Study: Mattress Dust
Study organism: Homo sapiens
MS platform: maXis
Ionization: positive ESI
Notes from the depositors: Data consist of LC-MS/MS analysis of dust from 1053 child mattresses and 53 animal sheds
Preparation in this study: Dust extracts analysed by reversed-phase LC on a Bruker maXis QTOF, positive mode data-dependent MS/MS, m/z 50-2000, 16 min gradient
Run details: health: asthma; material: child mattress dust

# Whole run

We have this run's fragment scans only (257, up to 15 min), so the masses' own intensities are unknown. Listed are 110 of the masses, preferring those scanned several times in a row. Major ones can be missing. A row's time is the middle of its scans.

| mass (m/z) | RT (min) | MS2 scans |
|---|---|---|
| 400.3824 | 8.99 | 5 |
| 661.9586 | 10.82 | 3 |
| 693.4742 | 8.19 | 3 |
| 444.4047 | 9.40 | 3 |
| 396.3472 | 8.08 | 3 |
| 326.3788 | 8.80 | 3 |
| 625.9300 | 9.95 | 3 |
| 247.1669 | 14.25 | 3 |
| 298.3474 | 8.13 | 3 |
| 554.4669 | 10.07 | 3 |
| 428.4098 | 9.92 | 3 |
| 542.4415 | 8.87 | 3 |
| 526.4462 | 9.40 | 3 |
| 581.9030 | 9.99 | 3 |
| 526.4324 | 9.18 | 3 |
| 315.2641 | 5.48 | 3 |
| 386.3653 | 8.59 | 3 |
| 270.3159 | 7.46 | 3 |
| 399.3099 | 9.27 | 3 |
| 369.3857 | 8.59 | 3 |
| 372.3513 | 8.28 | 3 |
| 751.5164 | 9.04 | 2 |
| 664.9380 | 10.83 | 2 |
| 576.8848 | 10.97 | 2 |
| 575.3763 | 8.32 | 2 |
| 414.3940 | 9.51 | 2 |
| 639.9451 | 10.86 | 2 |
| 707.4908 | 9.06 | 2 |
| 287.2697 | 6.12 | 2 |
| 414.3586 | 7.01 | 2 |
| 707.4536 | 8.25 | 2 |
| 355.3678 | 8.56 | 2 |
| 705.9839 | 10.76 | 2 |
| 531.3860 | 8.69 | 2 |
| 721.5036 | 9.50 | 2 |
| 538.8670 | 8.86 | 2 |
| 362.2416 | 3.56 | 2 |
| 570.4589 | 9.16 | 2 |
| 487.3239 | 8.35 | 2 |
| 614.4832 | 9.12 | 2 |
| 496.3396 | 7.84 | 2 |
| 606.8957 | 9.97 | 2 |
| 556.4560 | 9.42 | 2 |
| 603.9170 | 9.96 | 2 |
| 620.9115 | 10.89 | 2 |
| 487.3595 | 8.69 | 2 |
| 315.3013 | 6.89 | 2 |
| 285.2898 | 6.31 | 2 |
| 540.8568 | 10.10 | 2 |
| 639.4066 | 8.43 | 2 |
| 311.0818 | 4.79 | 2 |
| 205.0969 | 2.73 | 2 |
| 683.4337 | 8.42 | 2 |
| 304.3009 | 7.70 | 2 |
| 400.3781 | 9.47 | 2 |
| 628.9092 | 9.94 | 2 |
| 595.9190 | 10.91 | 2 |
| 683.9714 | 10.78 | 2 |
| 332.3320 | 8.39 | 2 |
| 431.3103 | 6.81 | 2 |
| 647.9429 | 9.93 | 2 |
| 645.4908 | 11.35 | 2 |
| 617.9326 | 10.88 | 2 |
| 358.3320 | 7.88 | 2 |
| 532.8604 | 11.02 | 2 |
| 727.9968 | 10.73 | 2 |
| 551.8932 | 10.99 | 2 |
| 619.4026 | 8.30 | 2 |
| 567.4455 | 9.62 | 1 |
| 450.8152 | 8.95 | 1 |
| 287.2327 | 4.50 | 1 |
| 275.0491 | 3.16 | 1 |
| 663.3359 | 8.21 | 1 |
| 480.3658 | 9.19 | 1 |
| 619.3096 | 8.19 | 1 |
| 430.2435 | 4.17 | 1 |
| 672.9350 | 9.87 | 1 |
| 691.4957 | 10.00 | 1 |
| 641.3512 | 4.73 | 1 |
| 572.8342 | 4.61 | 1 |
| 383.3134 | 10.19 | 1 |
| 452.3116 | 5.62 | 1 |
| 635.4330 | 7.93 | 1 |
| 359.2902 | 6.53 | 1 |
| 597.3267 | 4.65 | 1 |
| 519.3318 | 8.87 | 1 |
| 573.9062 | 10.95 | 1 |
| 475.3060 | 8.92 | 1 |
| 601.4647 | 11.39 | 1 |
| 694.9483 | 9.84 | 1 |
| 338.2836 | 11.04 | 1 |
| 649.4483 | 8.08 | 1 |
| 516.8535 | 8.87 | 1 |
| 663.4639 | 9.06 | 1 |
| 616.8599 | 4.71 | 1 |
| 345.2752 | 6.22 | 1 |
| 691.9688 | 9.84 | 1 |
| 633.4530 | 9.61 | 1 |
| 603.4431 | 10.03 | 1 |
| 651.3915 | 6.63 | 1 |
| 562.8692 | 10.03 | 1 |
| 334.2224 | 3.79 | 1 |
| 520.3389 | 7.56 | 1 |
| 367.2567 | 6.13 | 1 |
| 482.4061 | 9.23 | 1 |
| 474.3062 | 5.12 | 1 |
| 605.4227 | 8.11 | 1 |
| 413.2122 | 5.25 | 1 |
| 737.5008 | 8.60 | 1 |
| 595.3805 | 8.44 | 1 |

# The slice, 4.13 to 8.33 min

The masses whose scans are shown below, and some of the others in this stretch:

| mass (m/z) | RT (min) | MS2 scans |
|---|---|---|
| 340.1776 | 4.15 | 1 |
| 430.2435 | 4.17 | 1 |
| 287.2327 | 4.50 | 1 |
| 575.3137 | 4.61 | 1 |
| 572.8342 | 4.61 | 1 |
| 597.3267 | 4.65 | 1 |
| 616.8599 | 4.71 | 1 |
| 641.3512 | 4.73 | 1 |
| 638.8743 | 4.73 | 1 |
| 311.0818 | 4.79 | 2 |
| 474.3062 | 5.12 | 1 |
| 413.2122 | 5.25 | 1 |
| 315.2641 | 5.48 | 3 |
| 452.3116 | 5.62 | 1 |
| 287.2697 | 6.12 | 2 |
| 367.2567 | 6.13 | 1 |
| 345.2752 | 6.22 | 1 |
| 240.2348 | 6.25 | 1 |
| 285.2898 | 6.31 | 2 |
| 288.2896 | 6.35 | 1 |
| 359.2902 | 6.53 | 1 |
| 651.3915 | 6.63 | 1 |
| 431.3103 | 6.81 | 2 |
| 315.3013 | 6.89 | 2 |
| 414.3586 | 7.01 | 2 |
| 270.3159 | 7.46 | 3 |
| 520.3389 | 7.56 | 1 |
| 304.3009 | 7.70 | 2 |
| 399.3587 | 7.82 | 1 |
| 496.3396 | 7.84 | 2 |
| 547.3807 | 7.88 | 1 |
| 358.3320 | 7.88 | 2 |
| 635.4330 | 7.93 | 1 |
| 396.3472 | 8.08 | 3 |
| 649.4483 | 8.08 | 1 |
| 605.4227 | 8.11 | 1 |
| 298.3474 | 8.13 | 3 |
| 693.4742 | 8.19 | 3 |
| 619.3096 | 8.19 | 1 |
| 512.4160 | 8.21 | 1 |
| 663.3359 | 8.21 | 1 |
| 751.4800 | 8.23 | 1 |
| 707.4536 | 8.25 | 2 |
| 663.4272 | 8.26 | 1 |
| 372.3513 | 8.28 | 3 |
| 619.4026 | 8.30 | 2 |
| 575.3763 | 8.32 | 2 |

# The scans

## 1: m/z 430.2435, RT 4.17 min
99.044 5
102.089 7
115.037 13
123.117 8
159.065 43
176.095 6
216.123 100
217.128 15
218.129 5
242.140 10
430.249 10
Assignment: [M+H]+ of C21H35NO8, probably COC(=O)CCC(=O)OCCN1C(C)(C)CC(OC(=O)CCC(=O)OC)CC1(C)C. (p = 0.78). Likely class: Carboxylic acids and derivatives.
Assigned peaks: 242.140: C12H20NO4+; 216.123: C10H18NO4+; 159.065: C7H11O4+ (*CCOC(=O)CCC(=O)OC); 123.117: C9H15+; 115.037: C5H7O3+ (*C(=O)CCC(=O)OC); 99.044: C5H7O2+
Candidates for C21H35NO8 [M+H]+, with the chance of each: COC(=O)CCC(=O)OCCN1C(C)(C)CC(OC(=O)CCC(=O)OC)CC1(C)C (0.78); not listed (0.22)

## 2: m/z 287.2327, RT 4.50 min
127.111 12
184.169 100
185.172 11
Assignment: [M+H]+ of C15H30N2O3, probably carboxymethyl-dimethyl-[3-(octanoylamino)propyl]azanium, CCCCCCCC(=O)NCCC[N+](C)(C)CC(=O)[O-]. (p = 0.82).
Assigned peaks: 184.169: C11H22NO+ (*CCCNC(=O)CCCCCCC); 127.111: C8H15O+ (*C(=O)CCCCCCC)
Candidates for C15H30N2O3 [M+H]+, with the chance of each: carboxymethyl-dimethyl-[3-(octanoylamino)propyl]azanium, CCCCCCCC(=O)NCCC[N+](C)(C)CC(=O)[O-] (0.82); not listed (0.18)

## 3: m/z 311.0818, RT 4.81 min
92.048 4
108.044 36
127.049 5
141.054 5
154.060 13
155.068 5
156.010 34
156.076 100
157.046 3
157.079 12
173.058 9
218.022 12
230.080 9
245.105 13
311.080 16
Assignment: [M+H]+ of C12H14N4O4S, probably Sulfadimethoxine, COc1cc(NS(=O)(=O)c2ccc(N)cc2)nc(OC)n1. (p = 0.78). Likely class: Benzene and substituted derivatives.
Assigned peaks: 311.080: precursor; 245.105: C12H13N4O2+; 156.076: C6H10N3O2+ (*Nc1cc(OC)nc(OC)n1); 156.010: C6H6NO2S+ (*S(=O)(=O)c1ccc(N)cc1); 154.060: C6H8N3O2+ (*Nc1cc(OC)nc(OC)n1); 141.054: C7H9O3+; 127.049: C5H7N2O2+; 108.044: C6H6NO+
Candidates for C12H14N4O4S [M+H]+, with the chance of each: Sulfadimethoxine, COc1cc(NS(=O)(=O)c2ccc(N)cc2)nc(OC)n1 (0.78); sulphamoprine, COc1cc(OC)nc(NS(=O)(=O)c2ccc(N)cc2)n1 (0.09); Sulfadoxine, COc1ncnc(NS(=O)(=O)c2ccc(N)cc2)c1OC (0.05); not listed (0.08)

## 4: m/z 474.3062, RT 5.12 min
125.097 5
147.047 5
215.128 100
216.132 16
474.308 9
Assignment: Best ion formula, uncertain: C24H44NO8+. (p = 0.57).
Assigned peaks: 474.308: precursor; 215.128: C11H19O4+; 125.097: C8H13O+

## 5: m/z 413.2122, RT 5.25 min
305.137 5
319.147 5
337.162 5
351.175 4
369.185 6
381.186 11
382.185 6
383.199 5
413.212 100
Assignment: [M+Na]+ of C15H30N6O6, probably Hexa(methoxymethyl)melamine, COCN(COC)c1nc(N(COC)COC)nc(N(COC)COC)n1. (p = 0.78). Likely class: Organonitrogen compounds.
Assigned peaks: 413.212: precursor; 383.199: C14H28N6NaO5+; 381.186: C14H26N6NaO5+
Candidates for C15H30N6O6 [M+Na]+, with the chance of each: Hexa(methoxymethyl)melamine, COCN(COC)c1nc(N(COC)COC)nc(N(COC)COC)n1 (0.78); COCN(CCO)c1nc(N(COC)COC)nc(N(COC)COC)n1 (0.03); not listed (0.19)

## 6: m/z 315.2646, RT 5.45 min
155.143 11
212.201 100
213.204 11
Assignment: [M+H]+ of C17H34N2O3; best candidate, uncertain: 2-[3-(decanoylamino)propyl-dimethylazaniumyl]acetate, CCCCCCCCCC(=O)NCCC[N+](C)(C)CC(=O)[O-]. (p = 0.54).
Assigned peaks: 212.201: C13H26NO+; 155.143: C10H19O+
Candidates for C17H34N2O3 [M+H]+, with the chance of each: 2-[3-(decanoylamino)propyl-dimethylazaniumyl]acetate, CCCCCCCCCC(=O)NCCC[N+](C)(C)CC(=O)[O-] (0.54); not listed (0.46)

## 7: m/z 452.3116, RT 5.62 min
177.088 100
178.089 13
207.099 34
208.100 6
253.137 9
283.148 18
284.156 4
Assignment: C24H42N3O5+; most likely C24H41N3O5 as [M+H]+. No structure assigned. (p = 0.88). Likely class: Carboxylic acids and derivatives. This scan alone may not settle the call.
Assigned peaks: 177.088: C6H13N2O4+
Candidates for C24H41N3O5 [M+H]+, with the chance of each: O=C(O)CCCCCCCCCCCCCCCCC(=O)NC(Cc1cnc[nH]1)C(=O)O (in silico) (0.11); O=C(CCCCCCCC1OC1CCCCCCCCO)NC(Cc1cnc[nH]1)C(=O)O (in silico) (0.04); not listed (0.85)

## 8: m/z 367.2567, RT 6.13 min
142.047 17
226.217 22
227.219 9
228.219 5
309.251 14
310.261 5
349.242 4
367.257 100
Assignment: Likely CCCCCCCCCCCC(=O)NCCN(CCO)CC(=O)O or a close isomer (C18H36N2O4, [M+Na]+). (p = 0.75).
Assigned peaks: 367.257: precursor; 349.242: C18H34N2NaO3+; 226.217: C14H28NO+; 142.047: C4H9NNaO3+

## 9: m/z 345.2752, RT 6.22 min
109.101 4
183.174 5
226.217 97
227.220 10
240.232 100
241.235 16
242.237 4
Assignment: Best ion formula, uncertain: C18H37N2O4+. (p = 0.52).
Assigned peaks: 240.232: C15H30NO+; 226.217: C14H28NO+; 183.174: C12H23O+

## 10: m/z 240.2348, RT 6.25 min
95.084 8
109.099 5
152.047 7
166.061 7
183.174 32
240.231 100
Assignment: Best ion formula, uncertain: C15H30NO+. (p = 0.88).
Assigned peaks: 240.231: precursor; 183.174: C12H23O+; 109.099: C8H13+; 95.084: C7H11+

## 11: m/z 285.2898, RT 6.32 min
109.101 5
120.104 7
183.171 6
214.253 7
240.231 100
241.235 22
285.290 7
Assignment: Likely N-[3-(Dimethylamino)propyl]dodecanamide, CCCCCCCCCCCC(=O)NCCCN(C)C or a close isomer (C17H36N2O, [M+H]+). (p = 0.89). Likely class: Fatty Acyls.
Assigned peaks: 285.290: precursor; 240.231: C15H30NO+; 214.253: C14H32N+; 109.101: C8H13+

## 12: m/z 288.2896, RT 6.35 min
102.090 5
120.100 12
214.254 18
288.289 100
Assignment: [M]+ of C17H38NO2; a weak lead is 2,3-dihydroxypropyl-dodecyl-dimethylazanium, CCCCCCCCCCCC[N+](C)(C)CC(O)CO or something close to it. (p = 0.64).
Assigned peaks: 288.289: precursor; 214.254: C14H32N+; 120.100: C5H14NO2+; 102.090: C5H12NO+

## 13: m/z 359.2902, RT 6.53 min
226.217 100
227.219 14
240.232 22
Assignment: C19H39N2O4+; most likely C19H38N2O4 as [M+H]+. No structure assigned. (p = 0.73).
Assigned peaks: 240.232: C15H30NO+; 226.217: C14H28NO+
Candidates for C19H38N2O4 [M+H]+, with the chance of each: CCCCCCCCCCCC(=O)NCCN(CCO)C(C)C(=O)O (0.14); CCCCCCCCCCCC(=O)NCCN(CCO)CCC(=O)O (0.11); not listed (0.75)

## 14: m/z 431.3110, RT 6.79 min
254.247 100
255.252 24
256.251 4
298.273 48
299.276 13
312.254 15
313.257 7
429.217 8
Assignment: C22H43N2O6+; most likely C22H42N2O6 as [M+H]+. No structure assigned. (p = 0.89). Likely class: Carboxylic acids and derivatives. This scan alone may not settle the call.
Assigned peaks: 312.254: C18H34NO3+; 298.273: C18H36NO2+; 254.247: C16H32NO+
Candidates for C22H42N2O6 [M+H]+, with the chance of each: CCCCCCCCCCCCCC(=O)N(CCO)CCN(CC(=O)O)CC(=O)O (0.37); CCCCCCCCCCCCCCN(CCN(CC(=O)O)CC(=O)O)CC(=O)O (0.07); not listed (0.56)

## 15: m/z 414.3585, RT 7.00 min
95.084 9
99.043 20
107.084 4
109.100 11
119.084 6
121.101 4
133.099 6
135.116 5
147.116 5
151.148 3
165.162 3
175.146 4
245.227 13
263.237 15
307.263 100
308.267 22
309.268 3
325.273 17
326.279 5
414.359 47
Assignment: Best ion formula, uncertain: C24H48NO4+. Some main peaks are unassigned, so the spectrum may be mixed.

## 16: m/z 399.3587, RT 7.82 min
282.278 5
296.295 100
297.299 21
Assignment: Likely pendecamaine, CCCCCCCCCCCCCCCC(=O)NCCC[N+](C)(C)CC(=O)[O-] or a close isomer (C23H46N2O3, [M+H]+). (p = 0.80). Likely class: Carboxylic acids and derivatives.
Assigned peaks: 296.295: C19H38NO+; 282.278: C18H36NO+

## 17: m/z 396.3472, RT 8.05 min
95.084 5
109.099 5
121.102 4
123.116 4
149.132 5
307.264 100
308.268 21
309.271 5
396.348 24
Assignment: Best ion formula, uncertain: C24H46NO3+. (p = 0.63).
Assigned peaks: 396.348: precursor; 307.264: C20H35O2+; 149.132: C11H17+; 121.102: C9H13+; 109.099: C8H13+; 95.084: C7H11+
Candidates for C24H46NO3 [M]+, with the chance of each: CCCCCC=CCC=CCCCCCCCC(=O)OCC[N+](C)(C)CCO (in silico) (0.16); not listed (0.84)

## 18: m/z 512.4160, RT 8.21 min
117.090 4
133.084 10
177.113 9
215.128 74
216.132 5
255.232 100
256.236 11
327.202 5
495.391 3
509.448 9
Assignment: No confident formula. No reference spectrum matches.

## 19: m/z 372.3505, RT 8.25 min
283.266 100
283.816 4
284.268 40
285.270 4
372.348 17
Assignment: [M]+ of C22H46NO3; a weak lead is 2-hexadecanoyloxyethyl-(2-hydroxyethyl)-dimethylazanium, CCCCCCCCCCCCCCCC(=O)OCC[N+](C)(C)CCO or something close to it. (p = 0.63). Likely class: Organonitrogen compounds.
Assigned peaks: 372.348: precursor; 283.266: C18H35O2+

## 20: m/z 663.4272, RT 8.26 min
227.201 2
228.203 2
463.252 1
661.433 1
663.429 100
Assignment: [M+Na]+ of C32H64O12; a weak lead is CCCCCCCCCCCC(=O)OCCOCCOCCOCCOCCOCCOCCOCCOCCOCCO or something close to it. (p = 0.62).
Assigned peaks: 663.429: precursor; 463.252: C20H40NaO10+; 227.201: C14H27O2+

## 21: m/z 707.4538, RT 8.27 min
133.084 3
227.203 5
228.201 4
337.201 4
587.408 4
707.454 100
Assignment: [M+Na]+ of C34H68O13; a weak lead is CCCCCCCCCCCC(=O)OCCOCCOCCOCCOCCOCCOCCOCCOCCOCCOCCO or something close to it. This scan alone may not settle the call. (p = 0.65).
Assigned peaks: 707.454: precursor; 227.203: C14H27O2+

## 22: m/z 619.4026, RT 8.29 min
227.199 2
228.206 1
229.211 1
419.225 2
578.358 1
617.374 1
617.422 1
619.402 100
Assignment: C30H60NaO11+; most likely C30H60O11 as [M+Na]+. No structure assigned. (p = 0.75).
Assigned peaks: 619.402: precursor; 419.225: C18H36NaO9+; 227.199: C14H27O2+
Candidates for C30H60O11 [M+Na]+, with the chance of each: CCCCCCCCCCCC(=O)OCCOCCOCCOCCOCCOCCOCCOCCOCCO (0.51); not listed (0.49)

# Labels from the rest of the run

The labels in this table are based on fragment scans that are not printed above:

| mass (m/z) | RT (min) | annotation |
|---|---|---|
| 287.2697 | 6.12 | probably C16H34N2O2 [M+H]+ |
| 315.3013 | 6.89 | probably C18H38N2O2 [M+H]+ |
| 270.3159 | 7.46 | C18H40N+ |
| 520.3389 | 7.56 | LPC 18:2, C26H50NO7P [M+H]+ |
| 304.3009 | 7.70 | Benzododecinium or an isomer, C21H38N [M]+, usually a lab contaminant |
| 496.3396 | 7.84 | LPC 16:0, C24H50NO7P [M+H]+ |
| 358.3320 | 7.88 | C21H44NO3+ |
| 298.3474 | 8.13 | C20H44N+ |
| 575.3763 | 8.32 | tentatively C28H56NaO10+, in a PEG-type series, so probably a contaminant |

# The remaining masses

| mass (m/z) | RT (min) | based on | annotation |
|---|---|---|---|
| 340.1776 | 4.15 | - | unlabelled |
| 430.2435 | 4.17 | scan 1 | likely COC(=O)CCC(=O)OCCN1C(C)(C)CC(OC(=O)CCC(=O)OC)CC1(C)C, C21H35NO8 [M+H]+, usually a lab contaminant |
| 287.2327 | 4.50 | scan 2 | likely carboxymethyl-dimethyl-[3-(octanoylamino)propyl]azanium, C15H30N2O3 [M+H]+, usually a lab contaminant |
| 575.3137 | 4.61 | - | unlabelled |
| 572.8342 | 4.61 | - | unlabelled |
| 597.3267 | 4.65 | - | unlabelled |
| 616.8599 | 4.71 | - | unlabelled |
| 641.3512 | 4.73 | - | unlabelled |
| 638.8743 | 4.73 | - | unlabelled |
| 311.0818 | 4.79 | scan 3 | likely Sulfadimethoxine, C12H14N4O4S [M+H]+, often an added standard |
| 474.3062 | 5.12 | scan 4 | tentatively C24H44NO8+ |
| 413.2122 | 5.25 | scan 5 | likely Hexa(methoxymethyl)melamine, C15H30N6O6 [M+Na]+, usually a lab contaminant |
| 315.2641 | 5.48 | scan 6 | tentatively 2-[3-(decanoylamino)propyl-dimethylazaniumyl]acetate, C17H34N2O3 [M+H]+, usually a lab contaminant |
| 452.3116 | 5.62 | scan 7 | probably C24H41N3O5 [M+H]+ |
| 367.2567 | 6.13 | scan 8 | likely CCCCCCCCCCCC(=O)NCCN(CCO)CC(=O)O or an isomer, C18H36N2O4 [M+Na]+, usually a lab contaminant |
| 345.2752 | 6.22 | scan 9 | tentatively C18H37N2O4+ |
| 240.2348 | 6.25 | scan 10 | tentatively C15H30NO+ |
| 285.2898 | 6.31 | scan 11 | likely N-[3-(Dimethylamino)propyl]dodecanamide or an isomer, C17H36N2O [M+H]+, usually a lab contaminant |
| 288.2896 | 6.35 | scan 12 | tentatively 2,3-dihydroxypropyl-dodecyl-dimethylazanium or an isomer, C17H38NO2 [M]+, usually a lab contaminant |
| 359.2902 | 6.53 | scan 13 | probably C19H38N2O4 [M+H]+ |
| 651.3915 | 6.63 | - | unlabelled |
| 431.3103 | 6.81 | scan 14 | probably C22H42N2O6 [M+H]+ |
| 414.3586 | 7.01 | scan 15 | tentatively C24H48NO4+ (the spectrum may be mixed) |
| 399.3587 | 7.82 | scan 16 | likely pendecamaine or an isomer, C23H46N2O3 [M+H]+, usually a lab contaminant |
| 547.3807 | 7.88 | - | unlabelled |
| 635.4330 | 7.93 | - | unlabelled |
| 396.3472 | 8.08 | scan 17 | tentatively C24H46NO3+ |
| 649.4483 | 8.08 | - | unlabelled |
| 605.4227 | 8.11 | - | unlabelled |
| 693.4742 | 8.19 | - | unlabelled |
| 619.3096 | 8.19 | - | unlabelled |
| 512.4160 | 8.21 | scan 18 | unlabelled |
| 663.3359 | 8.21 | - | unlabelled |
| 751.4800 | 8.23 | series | likely an ethoxylated polymer, in a series 44.026 Da apart in neutral mass |
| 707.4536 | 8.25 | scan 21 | tentatively CCCCCCCCCCCC(=O)OCCOCCOCCOCCOCCOCCOCCOCCOCCOCCOCCO or an isomer, C34H68O13 [M+Na]+, usually a lab contaminant |
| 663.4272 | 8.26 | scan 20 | tentatively CCCCCCCCCCCC(=O)OCCOCCOCCOCCOCCOCCOCCOCCOCCOCCO or an isomer, C32H64O12 [M+Na]+, usually a lab contaminant |
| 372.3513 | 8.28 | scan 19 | tentatively 2-hexadecanoyloxyethyl-(2-hydroxyethyl)-dimethylazanium or an isomer, C22H46NO3 [M]+ |
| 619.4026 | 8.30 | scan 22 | probably C30H60O11 [M+Na]+, in a PEG-type series, so probably a contaminant |